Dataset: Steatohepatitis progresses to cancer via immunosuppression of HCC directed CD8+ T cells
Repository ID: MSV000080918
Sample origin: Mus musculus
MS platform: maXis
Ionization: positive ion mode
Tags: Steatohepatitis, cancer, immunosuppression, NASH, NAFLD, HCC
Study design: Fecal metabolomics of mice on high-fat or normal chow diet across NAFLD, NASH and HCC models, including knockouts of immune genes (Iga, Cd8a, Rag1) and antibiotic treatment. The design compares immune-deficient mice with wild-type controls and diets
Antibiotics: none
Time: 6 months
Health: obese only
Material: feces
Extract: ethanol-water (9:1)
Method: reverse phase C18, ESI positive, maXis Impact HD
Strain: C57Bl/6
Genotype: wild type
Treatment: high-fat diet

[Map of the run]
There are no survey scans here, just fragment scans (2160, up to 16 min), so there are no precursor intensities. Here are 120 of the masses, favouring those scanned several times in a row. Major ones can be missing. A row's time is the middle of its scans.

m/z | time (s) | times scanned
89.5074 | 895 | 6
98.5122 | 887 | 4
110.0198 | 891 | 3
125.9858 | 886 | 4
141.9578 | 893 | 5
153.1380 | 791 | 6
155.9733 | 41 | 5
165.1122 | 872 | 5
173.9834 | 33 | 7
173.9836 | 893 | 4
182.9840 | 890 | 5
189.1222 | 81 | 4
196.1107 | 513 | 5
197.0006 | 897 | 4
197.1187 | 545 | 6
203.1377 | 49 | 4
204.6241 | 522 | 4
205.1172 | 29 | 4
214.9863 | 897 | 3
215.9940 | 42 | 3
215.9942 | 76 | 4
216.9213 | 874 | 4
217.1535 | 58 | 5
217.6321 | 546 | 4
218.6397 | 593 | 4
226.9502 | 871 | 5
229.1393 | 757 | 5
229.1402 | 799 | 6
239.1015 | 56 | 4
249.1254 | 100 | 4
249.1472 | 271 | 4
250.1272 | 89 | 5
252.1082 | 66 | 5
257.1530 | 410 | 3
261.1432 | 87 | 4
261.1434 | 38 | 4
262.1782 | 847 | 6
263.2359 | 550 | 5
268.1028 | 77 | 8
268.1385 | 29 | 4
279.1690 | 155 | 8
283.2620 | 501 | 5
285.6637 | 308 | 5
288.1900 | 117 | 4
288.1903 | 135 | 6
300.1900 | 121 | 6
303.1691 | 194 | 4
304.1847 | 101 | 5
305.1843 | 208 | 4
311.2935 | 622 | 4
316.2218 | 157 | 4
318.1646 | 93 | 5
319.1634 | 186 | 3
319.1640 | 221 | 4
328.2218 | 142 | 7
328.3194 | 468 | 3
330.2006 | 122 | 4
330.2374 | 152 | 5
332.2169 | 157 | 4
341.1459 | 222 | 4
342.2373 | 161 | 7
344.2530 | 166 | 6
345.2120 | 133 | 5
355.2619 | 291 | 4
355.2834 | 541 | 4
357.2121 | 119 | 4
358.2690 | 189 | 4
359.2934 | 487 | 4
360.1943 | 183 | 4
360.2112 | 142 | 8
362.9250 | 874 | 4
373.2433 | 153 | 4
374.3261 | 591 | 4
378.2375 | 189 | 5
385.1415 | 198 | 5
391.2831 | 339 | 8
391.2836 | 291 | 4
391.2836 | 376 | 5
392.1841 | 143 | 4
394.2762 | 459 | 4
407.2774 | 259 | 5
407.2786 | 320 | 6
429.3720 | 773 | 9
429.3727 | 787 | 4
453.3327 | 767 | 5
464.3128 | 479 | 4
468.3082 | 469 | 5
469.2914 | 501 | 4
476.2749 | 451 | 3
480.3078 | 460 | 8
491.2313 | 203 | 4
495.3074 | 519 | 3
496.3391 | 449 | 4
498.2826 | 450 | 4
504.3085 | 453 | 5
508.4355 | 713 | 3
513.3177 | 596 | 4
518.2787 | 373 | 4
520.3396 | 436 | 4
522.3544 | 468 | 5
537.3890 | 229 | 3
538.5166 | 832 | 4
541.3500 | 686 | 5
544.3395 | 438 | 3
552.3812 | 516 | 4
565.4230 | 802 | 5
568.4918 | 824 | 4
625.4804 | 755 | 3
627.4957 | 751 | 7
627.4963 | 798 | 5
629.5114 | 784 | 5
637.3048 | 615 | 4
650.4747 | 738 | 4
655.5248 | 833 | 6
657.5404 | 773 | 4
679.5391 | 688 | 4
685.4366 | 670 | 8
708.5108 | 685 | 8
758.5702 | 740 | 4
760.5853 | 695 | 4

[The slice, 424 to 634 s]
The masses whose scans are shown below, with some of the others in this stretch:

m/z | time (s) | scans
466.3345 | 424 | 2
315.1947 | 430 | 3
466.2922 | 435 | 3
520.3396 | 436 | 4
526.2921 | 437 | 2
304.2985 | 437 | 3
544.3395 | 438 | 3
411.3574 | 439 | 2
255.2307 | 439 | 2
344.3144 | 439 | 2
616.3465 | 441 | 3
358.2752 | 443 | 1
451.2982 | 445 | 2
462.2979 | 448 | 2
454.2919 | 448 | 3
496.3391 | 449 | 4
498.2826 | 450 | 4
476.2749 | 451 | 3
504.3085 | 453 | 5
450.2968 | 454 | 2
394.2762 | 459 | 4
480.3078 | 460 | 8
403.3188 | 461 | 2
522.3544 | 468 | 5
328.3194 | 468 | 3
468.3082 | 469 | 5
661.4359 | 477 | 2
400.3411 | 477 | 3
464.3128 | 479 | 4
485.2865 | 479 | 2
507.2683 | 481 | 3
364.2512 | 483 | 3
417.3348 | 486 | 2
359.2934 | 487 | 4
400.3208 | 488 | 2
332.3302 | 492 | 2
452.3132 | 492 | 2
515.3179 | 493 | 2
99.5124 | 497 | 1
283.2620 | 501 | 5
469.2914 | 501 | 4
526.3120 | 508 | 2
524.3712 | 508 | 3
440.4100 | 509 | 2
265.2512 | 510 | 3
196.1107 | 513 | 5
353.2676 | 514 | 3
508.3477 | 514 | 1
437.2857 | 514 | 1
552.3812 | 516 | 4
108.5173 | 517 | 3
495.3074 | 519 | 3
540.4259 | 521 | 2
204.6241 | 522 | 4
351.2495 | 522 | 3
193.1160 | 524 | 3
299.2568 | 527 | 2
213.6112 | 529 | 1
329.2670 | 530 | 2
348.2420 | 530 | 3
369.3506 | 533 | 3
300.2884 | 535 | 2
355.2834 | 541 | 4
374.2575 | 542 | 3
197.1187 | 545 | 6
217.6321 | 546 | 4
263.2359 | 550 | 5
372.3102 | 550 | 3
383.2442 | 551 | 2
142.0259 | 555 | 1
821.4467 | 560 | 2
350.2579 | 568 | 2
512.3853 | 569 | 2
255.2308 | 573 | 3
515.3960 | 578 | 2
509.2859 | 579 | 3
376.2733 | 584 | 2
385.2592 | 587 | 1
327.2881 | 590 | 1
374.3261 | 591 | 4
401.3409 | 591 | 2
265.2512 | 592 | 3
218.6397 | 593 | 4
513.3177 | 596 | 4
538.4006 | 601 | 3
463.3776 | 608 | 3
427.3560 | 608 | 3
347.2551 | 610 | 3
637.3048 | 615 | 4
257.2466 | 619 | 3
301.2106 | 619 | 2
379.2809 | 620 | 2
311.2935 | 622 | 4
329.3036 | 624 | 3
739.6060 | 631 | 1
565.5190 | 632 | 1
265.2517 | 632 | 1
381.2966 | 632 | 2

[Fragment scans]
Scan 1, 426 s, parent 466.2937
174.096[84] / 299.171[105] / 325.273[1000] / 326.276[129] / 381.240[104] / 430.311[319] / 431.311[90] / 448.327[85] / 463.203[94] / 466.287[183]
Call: [M+H]+ of LPE 17:1, C22H44NO7P (rule-based lipid annotation).
Peaks:
325.273: C20H37O3+
381.240: C18H38O6P+ (loss of C4H7NO)
466.287: precursor

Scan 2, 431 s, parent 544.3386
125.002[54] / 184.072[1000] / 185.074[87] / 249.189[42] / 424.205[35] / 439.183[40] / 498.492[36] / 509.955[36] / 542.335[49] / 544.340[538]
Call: C28H51NO7P+; most likely C28H50NO7P as [M+H]+. No structure assigned. Class: Glycerophospholipids.
Peaks:
184.072: C5H15NO4P+
544.340: precursor

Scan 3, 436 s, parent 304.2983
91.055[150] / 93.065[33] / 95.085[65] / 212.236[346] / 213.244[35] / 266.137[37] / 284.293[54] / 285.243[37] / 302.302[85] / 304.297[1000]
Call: Ion formula C21H38N+; adduct and structure open.
Peaks:
95.085: C7H11+
212.236: C14H30N+ (loss of C7H8)
304.297: precursor

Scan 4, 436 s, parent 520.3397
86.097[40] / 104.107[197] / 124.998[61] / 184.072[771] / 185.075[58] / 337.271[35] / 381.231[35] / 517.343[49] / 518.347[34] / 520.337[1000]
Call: Lipid: LPC 18:2 (C26H50NO7P, [M+H]+).
Peaks:
86.097: C5H12N+
104.107: C5H14NO+
184.072: C5H15NO4P+
337.271: C21H37O3+
520.337: precursor

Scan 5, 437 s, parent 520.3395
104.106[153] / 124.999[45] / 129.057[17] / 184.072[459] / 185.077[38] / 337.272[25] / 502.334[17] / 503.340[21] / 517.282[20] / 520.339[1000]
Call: LPC 18:2, C26H50NO7P, [M+H]+; lysophosphatidylcholine by its class-specific fragments. Double-bond position and branching are not determined.
Peaks:
104.106: C5H14NO+
124.999: C2H6O4P+
184.072: C5H15NO4P+
337.272: C21H37O3+
520.339: precursor

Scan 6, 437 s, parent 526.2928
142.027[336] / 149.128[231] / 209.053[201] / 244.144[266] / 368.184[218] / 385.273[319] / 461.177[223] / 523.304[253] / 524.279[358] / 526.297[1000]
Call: Lipid: LPE 22:6 (C27H44NO7P, [M+H]+).
Peaks:
368.184: C15H31NO7P+
385.273: C25H37O3+

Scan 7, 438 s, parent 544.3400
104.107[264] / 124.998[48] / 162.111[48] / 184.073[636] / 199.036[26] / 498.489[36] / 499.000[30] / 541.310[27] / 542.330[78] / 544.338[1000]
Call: [M+H]+ of LPC 20:4, C28H50NO7P (rule-based lipid annotation).
Peaks:
104.107: C5H14NO+
162.111: C7H16NO3+
184.073: C5H15NO4P+
199.036: C5H12O6P+
544.338: precursor

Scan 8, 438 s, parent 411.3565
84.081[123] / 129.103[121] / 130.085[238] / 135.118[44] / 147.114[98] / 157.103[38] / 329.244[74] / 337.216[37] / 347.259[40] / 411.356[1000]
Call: C24H47N2O3+; most likely C24H46N2O3 as [M+H]+. No structure assigned.

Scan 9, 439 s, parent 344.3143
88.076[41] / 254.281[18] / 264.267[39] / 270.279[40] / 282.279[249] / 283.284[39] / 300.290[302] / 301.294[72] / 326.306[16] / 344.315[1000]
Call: C20H42NO3+; most likely C20H41NO3 as [M+H]+. No structure assigned.
Chance of each structure for C20H41NO3 [M+H]+:
4-(hydroxymethyl)-2-methyl-6-tetradecyl-1,3-oxazinan-5-ol, CCCCCCCCCCCCCCC1OC(C)NC(CO)C1O: 10%
none of these: 90%
Peaks:
88.076: C4H10NO+
264.267: C18H34N+
270.279: C17H36NO+ (loss of C3H6O2)
282.279: C18H36NO+ (loss of C2H6O2)
300.290: C18H38NO2+ (loss of C2H4O)
326.306: C20H40NO2+ (loss of H2O)
344.315: precursor

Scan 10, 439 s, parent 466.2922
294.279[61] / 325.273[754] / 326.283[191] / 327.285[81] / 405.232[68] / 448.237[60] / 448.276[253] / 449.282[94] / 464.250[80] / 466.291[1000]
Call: Level 3: LPE 17:1 | C22H44NO7P | [M+H]+.
Peaks:
294.279: C19H36NO+
325.273: C20H37O3+
466.291: precursor

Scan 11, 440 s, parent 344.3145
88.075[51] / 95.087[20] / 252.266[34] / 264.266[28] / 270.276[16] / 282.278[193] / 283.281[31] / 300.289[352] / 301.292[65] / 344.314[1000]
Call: C20H42NO3+; most likely C20H41NO3 as [M+H]+. No structure assigned.
Chance of each structure for C20H41NO3 [M+H]+:
4-(hydroxymethyl)-2-methyl-6-tetradecyl-1,3-oxazinan-5-ol, CCCCCCCCCCCCCCC1OC(C)NC(CO)C1O: 10%
none of these: 90%
Peaks:
88.075: C4H10NO+
252.266: C17H34N+ (loss of C3H8O3)
264.266: C18H34N+
270.276: C17H36NO+ (loss of C3H6O2)
282.278: C18H36NO+ (loss of C2H6O2)
300.289: C18H38NO2+ (loss of C2H4O)
344.314: precursor

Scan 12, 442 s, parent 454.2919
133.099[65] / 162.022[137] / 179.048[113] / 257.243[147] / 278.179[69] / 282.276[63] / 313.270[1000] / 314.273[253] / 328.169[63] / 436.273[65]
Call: lysophosphatidylethanolamine; LPE 16:0; C21H44NO7P; [M+H]+.
Peaks:
133.099: C10H13+
282.276: C18H36NO+
313.270: C19H37O3+

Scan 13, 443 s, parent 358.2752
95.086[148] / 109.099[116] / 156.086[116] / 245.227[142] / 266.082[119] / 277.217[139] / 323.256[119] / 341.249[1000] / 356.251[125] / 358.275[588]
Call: Best ion formula, uncertain: C23H36NO2+. A better scan would help confirm this.
Peaks:
95.086: C7H11+
245.227: C18H29+
277.217: C18H29O2+ (loss of C5H7N)
341.249: C23H33O2+ (loss of NH3)
358.275: precursor

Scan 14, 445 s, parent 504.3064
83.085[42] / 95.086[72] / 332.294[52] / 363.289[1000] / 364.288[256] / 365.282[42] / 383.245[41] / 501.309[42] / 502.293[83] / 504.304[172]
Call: lysophosphatidylethanolamine; LPE 20:3; C25H46NO7P; [M+H]+. The chain is known only by its carbons and double bonds.
Peaks:
83.085: C6H11+
95.086: C7H11+
332.294: C22H38NO+
363.289: C23H39O3+
365.282: C19H42O4P+
504.304: precursor

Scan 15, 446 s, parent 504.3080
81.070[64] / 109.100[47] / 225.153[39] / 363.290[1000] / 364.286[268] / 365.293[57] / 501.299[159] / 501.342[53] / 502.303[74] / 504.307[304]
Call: lysophosphatidylethanolamine; LPE 20:3; C25H46NO7P; [M+H]+. The chain is known only by its carbons and double bonds.
Peaks:
81.070: C6H9+
109.100: C8H13+
363.290: C23H39O3+
504.307: precursor

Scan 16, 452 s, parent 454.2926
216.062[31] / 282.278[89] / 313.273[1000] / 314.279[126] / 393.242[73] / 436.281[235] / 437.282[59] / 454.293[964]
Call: LPE 16:0, C21H44NO7P, [M+H]+; lysophosphatidylethanolamine by its class-specific fragments.
Peaks:
282.278: C18H36NO+
313.273: C19H37O3+
393.242: C19H38O6P+ (loss of C2H7NO)
436.281: C21H43NO6P+ (loss of H2O)
454.293: precursor

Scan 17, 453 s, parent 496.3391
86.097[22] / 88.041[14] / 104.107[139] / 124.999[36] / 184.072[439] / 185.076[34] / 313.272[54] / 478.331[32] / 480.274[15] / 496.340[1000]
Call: Lipid: LPC 16:0 (C24H50NO7P, [M+H]+).
Peaks:
86.097: C5H12N+
104.107: C5H14NO+
124.999: C2H6O4P+
184.072: C5H15NO4P+
313.272: C19H37O3+
478.331: C24H49NO6P+ (loss of H2O)
496.340: precursor

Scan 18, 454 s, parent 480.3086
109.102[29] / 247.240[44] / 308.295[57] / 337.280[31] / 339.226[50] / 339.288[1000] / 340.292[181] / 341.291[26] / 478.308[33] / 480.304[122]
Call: Level 3: LPE 18:1 | C23H46NO7P | [M+H]+. The chain is known only by its carbons and double bonds.
Peaks:
247.240: C18H31+
308.295: C20H38NO+
339.226: C16H36O5P+
339.288: C21H39O3+
480.304: precursor

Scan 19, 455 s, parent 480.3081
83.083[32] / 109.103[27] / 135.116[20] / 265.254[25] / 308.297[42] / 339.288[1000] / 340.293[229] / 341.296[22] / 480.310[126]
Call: Level 3: LPE 18:1 | C23H46NO7P | [M+H]+.
Peaks:
339.288: C21H39O3+
480.310: precursor

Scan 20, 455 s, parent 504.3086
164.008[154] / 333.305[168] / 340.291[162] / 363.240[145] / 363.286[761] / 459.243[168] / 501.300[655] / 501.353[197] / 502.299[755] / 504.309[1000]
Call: lysophosphatidylethanolamine; LPE 20:3; C25H46NO7P; [M+H]+.
Peaks:
363.286: C23H39O3+
504.309: precursor

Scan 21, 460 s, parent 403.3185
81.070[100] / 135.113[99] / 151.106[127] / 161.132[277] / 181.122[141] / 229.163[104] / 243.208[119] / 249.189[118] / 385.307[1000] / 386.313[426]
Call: Ion formula C26H43O3+; adduct and structure open. Class: Steroids and steroid derivatives.
Peaks:
81.070: C6H9+
161.132: C12H17+
181.122: C11H17O2+
385.307: C26H41O2+ (loss of H2O)

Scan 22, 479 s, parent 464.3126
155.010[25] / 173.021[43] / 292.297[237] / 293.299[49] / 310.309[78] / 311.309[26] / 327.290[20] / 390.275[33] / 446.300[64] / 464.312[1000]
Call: C23H47NO6P+; most likely C23H46NO6P as [M+H]+. No structure assigned. Class: Glycerophospholipids.
Chance of each structure for C23H46NO6P [M+H]+:
CCCCCC=CCC=CCCCCCCCCNCCOP(=O)(O)OCC(O)CO (in silico): 14%
none of these: 86%
Peaks:
155.010: C3H8O5P+
173.021: C3H10O6P+
292.297: C20H38N+
310.309: C20H40NO+
327.290: C20H39O3+
390.275: C20H41NO4P+ (loss of C3H6O2)
446.300: C23H45NO5P+ (loss of H2O)
464.312: precursor

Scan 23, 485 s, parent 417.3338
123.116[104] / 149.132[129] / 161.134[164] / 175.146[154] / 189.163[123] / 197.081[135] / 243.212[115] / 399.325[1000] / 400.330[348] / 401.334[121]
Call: Ion formula C27H45O3+; adduct and structure open.
Chance of each structure for C27H44O3 [M+H]+:
Calcitriol, C=C1C(=CC=C2CCCC3(C)C2CCC3C(C)CCCC(C)(C)O)CC(O)CC1O: 10%
3-hydroxy-5-cholestenoic acid, CC(CCCC(C)C1CCC2C3CC=C4CC(O)CCC4(C)C3CCC12C)C(=O)O: 6%
Secalciferol, C=C1CCC(O)CC1=CC=C1CCCC2(C)C1CCC2C(C)CCC(O)C(C)(C)O: 4%
none of these: 80%
Peaks:
123.116: C9H15+
149.132: C11H17+
189.163: C14H21+
399.325: C27H43O2+ (loss of H2O)

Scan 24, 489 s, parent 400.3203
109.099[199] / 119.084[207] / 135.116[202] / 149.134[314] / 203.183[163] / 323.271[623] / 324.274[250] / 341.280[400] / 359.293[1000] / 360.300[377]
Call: Best ion formula, uncertain: C26H42NO2+.
Peaks:
119.084: C9H11+
135.116: C10H15+
323.271: C24H35+ (loss of C2H7NO2)
341.280: C24H37O+ (loss of C2H5NO)
359.293: C24H39O2+ (loss of C2H3N)

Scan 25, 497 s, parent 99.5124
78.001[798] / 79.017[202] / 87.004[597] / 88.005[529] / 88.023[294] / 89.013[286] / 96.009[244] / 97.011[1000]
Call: No confident match or formula.

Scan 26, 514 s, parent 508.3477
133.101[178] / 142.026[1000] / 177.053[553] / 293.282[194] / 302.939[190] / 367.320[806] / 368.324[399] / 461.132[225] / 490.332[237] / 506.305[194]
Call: Small ions: 133.101 C10H13+.

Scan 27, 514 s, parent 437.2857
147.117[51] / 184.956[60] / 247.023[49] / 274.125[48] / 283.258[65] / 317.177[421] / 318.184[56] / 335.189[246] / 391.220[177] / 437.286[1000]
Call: Small ions: 147.117 C11H15+.

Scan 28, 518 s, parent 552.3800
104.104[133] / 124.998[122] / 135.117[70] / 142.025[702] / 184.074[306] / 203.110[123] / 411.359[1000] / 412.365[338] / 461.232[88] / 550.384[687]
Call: Precursor loses C2H8NO4P to 411.359. Small ions: 135.117 C10H15+.

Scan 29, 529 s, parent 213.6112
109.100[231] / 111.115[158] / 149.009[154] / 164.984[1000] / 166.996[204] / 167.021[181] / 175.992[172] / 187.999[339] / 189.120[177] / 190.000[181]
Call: No confident match or formula.

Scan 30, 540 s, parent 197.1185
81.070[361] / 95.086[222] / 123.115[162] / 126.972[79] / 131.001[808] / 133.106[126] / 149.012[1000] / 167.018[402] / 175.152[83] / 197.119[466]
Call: Small ions: 95.086 C7H11+, 81.070 C6H9+.

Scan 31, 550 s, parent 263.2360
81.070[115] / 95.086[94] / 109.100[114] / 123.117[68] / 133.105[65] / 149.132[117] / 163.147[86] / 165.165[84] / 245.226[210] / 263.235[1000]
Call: Ion formula C18H31O+; adduct and structure open.
Peaks:
81.070: C6H9+
95.086: C7H11+
109.100: C8H13+
123.117: C9H15+
149.132: C11H17+
163.147: C12H19+
245.226: C18H29+ (loss of H2O)
263.235: precursor

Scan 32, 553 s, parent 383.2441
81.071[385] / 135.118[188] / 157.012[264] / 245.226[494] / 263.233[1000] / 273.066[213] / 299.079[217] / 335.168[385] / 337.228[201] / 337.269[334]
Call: Small ions: 81.071 C6H9+.

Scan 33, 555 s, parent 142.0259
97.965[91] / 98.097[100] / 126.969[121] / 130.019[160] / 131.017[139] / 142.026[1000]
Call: Best ion formula, uncertain: C2H9NO4P+.

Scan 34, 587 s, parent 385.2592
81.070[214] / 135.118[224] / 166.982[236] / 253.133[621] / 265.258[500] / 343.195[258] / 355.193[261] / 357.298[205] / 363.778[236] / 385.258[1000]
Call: Small ions: 81.070 C6H9+.

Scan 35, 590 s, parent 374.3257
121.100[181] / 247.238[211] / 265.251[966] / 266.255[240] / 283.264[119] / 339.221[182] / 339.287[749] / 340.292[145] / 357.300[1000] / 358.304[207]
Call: Lipid MG 18:1 (C21H40O4, [M+NH4]+); chains and positions are not fixed.
Peaks:
121.100: C9H13+
265.251: C18H33O+
283.264: C18H35O2+ (loss of C3H9NO2)
339.287: C21H39O3+ (loss of H2O + NH3)
357.300: C21H41O4+ (loss of NH3)

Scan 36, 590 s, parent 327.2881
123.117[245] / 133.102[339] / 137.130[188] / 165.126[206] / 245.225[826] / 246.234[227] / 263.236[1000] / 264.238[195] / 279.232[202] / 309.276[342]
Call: Ion formula C20H39O3+; adduct and structure open.
Peaks:
123.117: C9H15+
133.102: C10H13+
165.126: C11H17O+
245.225: C18H29+
263.236: C18H31O+
279.232: C18H31O2+
309.276: C20H37O2+ (loss of H2O)

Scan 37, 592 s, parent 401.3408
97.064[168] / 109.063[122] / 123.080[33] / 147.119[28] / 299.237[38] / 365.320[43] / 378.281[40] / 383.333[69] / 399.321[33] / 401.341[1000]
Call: Ion formula C27H45O2+; adduct and structure open. Class: Steroids and steroid derivatives.
Chance of each structure for C27H44O2 [M+H]+:
CC(C)CC(O)CC(C)C1CCC2C3CCC4=CC(=O)CCC4(C)C3CCC12C: 4%
alfacalcidol, C=C1C(=CC=C2CCCC3(C)C2CCC3C(C)CCCC(C)C)CC(O)CC1O: 3%
3-oxocholest-4-en-26-ol, CC(CO)CCCC(C)C1CCC2C3CCC4=CC(=O)CCC4(C)C3CCC12C: 3%
none of these: 90%
Peaks:
97.064: C6H9O+
109.063: C7H9O+
123.080: C8H11O+
299.237: C21H31O+
365.320: C27H41+ (loss of 2 H2O)
401.341: precursor

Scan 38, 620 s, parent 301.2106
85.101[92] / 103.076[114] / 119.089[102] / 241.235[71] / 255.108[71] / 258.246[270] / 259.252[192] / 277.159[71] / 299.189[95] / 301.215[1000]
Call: Best ion formula, uncertain: C18H30NaO2+. Another ion of the same compound would help confirm this.

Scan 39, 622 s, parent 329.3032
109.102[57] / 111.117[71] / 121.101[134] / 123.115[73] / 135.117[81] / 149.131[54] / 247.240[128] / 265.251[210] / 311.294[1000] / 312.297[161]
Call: C20H41O3+; most likely C20H40O3 as [M+H]+. No structure assigned.
Chance of each structure for C20H40O3 [M+H]+:
ethyl 12-hydroxyoctadecanoate, CCCCCCC(O)CCCCCCCCCCC(=O)OCC: 9%
ethyl 10-hydroxyoctadecanoate, CCCCCCCCC(O)CCCCCCCCC(=O)OCC: 7%
ethyl 9-hydroxyoctadecanoate, CCCCCCCCCC(O)CCCCCCCC(=O)OCC: 6%
none of these: 78%
Peaks:
109.102: C8H13+
111.117: C8H15+
121.101: C9H13+
135.117: C10H15+
247.240: C18H31+
265.251: C18H33O+
311.294: C20H39O2+ (loss of H2O)

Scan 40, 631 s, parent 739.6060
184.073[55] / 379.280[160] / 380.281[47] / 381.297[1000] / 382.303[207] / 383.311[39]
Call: Ion formula C42H84NaO8+; adduct and structure open.

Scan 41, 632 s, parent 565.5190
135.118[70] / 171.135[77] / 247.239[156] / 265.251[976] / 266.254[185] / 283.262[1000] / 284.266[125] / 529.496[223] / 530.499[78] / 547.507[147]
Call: Ion formula C36H69O4+; adduct and structure open.
Peaks:
247.239: C18H31+
265.251: C18H33O+
283.262: C18H35O2+
529.496: C36H65O2+ (loss of 2 H2O)
547.507: C36H67O3+ (loss of H2O)

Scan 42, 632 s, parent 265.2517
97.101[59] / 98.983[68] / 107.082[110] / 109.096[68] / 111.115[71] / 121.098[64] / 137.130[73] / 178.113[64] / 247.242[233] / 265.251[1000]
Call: Ion formula C18H33O+; adduct and structure open.

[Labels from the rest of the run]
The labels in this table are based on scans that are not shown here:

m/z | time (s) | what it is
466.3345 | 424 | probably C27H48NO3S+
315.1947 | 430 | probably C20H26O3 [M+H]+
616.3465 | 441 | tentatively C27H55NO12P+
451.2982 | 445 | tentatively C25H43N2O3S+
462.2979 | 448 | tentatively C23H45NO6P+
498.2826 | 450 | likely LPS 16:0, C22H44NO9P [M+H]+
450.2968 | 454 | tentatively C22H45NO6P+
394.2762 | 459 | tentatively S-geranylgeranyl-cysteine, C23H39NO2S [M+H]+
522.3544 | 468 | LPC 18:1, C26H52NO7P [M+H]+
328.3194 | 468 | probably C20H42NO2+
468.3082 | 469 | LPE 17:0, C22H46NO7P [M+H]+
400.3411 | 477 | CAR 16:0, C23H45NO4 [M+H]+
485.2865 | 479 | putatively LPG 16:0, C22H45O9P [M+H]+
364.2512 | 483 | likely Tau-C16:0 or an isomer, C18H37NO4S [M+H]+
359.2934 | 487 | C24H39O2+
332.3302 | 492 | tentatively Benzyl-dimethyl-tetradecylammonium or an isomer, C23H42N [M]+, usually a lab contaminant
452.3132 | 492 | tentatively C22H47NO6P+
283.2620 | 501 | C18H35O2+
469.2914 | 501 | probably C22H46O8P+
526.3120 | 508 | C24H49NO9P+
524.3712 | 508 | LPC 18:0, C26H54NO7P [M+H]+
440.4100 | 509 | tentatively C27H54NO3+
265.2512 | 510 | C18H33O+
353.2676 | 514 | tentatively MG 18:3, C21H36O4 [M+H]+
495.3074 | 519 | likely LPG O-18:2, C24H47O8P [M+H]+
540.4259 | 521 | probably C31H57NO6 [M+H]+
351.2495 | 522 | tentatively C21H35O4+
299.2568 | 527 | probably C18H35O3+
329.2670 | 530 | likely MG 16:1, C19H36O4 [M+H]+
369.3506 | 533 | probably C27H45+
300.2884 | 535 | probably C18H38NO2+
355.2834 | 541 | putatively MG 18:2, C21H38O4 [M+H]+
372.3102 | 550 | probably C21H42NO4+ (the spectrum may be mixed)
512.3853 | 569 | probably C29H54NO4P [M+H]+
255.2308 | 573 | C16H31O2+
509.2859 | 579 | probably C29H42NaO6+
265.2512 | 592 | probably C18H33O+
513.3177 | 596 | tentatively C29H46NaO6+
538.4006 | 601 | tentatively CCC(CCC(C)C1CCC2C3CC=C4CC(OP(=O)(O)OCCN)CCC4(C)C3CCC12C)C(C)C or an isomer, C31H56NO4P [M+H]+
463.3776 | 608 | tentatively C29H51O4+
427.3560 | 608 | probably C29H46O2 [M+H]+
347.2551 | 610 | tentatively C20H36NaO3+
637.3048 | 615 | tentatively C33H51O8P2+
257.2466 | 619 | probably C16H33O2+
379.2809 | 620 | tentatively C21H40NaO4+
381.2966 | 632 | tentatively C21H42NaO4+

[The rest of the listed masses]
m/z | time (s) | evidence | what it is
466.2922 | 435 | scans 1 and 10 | LPE 17:1, C22H44NO7P [M+H]+
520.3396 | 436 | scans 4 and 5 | LPC 18:2, C26H50NO7P [M+H]+
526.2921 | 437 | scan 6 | LPE 22:6, C27H44NO7P [M+H]+
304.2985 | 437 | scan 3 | C21H38N+
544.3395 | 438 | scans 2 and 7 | LPC 20:4, C28H50NO7P [M+H]+
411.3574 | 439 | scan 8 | probably C24H46N2O3 [M+H]+
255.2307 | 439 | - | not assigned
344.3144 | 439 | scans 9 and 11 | probably C20H41NO3 [M+H]+
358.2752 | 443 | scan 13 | tentatively C23H36NO2+
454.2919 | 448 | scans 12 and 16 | LPE 16:0, C21H44NO7P [M+H]+
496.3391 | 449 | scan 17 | LPC 16:0, C24H50NO7P [M+H]+
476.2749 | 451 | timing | probably [M+Na]+ of the molecule that gives 454.2919 (LPE 16:0)
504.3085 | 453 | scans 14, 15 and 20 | LPE 20:3, C25H46NO7P [M+H]+
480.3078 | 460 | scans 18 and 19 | LPE 18:1, C23H46NO7P [M+H]+
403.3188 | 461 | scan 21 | C26H43O3+
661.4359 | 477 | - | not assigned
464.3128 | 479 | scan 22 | probably C23H46NO6P [M+H]+
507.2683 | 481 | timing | probably [M+Na]+ of the molecule that gives 485.2865 (putatively LPG 16:0)
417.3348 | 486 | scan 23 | C27H45O3+
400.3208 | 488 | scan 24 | tentatively C26H42NO2+
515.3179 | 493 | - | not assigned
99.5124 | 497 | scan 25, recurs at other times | not assigned (perhaps background, or a peak's tail)
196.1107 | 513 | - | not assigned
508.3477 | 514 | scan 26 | not assigned
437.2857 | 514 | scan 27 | not assigned
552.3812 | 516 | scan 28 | not assigned
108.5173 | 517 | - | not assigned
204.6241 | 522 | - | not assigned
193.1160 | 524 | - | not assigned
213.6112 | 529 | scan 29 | not assigned
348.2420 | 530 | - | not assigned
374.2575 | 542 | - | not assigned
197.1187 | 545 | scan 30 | not assigned
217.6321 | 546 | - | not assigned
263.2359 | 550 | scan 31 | C18H31O+
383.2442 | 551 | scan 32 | not assigned
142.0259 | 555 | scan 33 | tentatively C2H9NO4P+
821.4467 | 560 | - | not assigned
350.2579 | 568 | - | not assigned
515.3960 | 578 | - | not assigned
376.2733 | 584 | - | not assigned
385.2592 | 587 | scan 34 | not assigned
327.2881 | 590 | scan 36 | C20H39O3+
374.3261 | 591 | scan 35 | MG 18:1, C21H40O4 [M+NH4]+
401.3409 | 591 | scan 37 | C27H45O2+
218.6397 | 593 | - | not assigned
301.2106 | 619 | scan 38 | tentatively C18H30NaO2+
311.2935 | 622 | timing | probably [M+H-H2O]+ of the molecule that gives 329.3036 (C20H40O3)
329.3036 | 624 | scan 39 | probably C20H40O3 [M+H]+
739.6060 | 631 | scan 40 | C42H84NaO8+
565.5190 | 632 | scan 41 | C36H69O4+
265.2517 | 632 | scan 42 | probably C18H33O+

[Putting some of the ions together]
- At 448 s, 2 masses probably come from one molecule, LPE 16:0 (C21H44NO7P): 454.2919 [M+H]+ and 476.2749 [M+Na]+.
- At 479 s, 2 masses probably come from one molecule, putatively LPG 16:0 (C22H45O9P): 485.2865 [M+H]+ and 507.2683 [M+Na]+.
- At 624 s, 2 masses probably come from one molecule, C20H40O3: 329.3036 [M+H]+ and 311.2935 [M+H-H2O]+.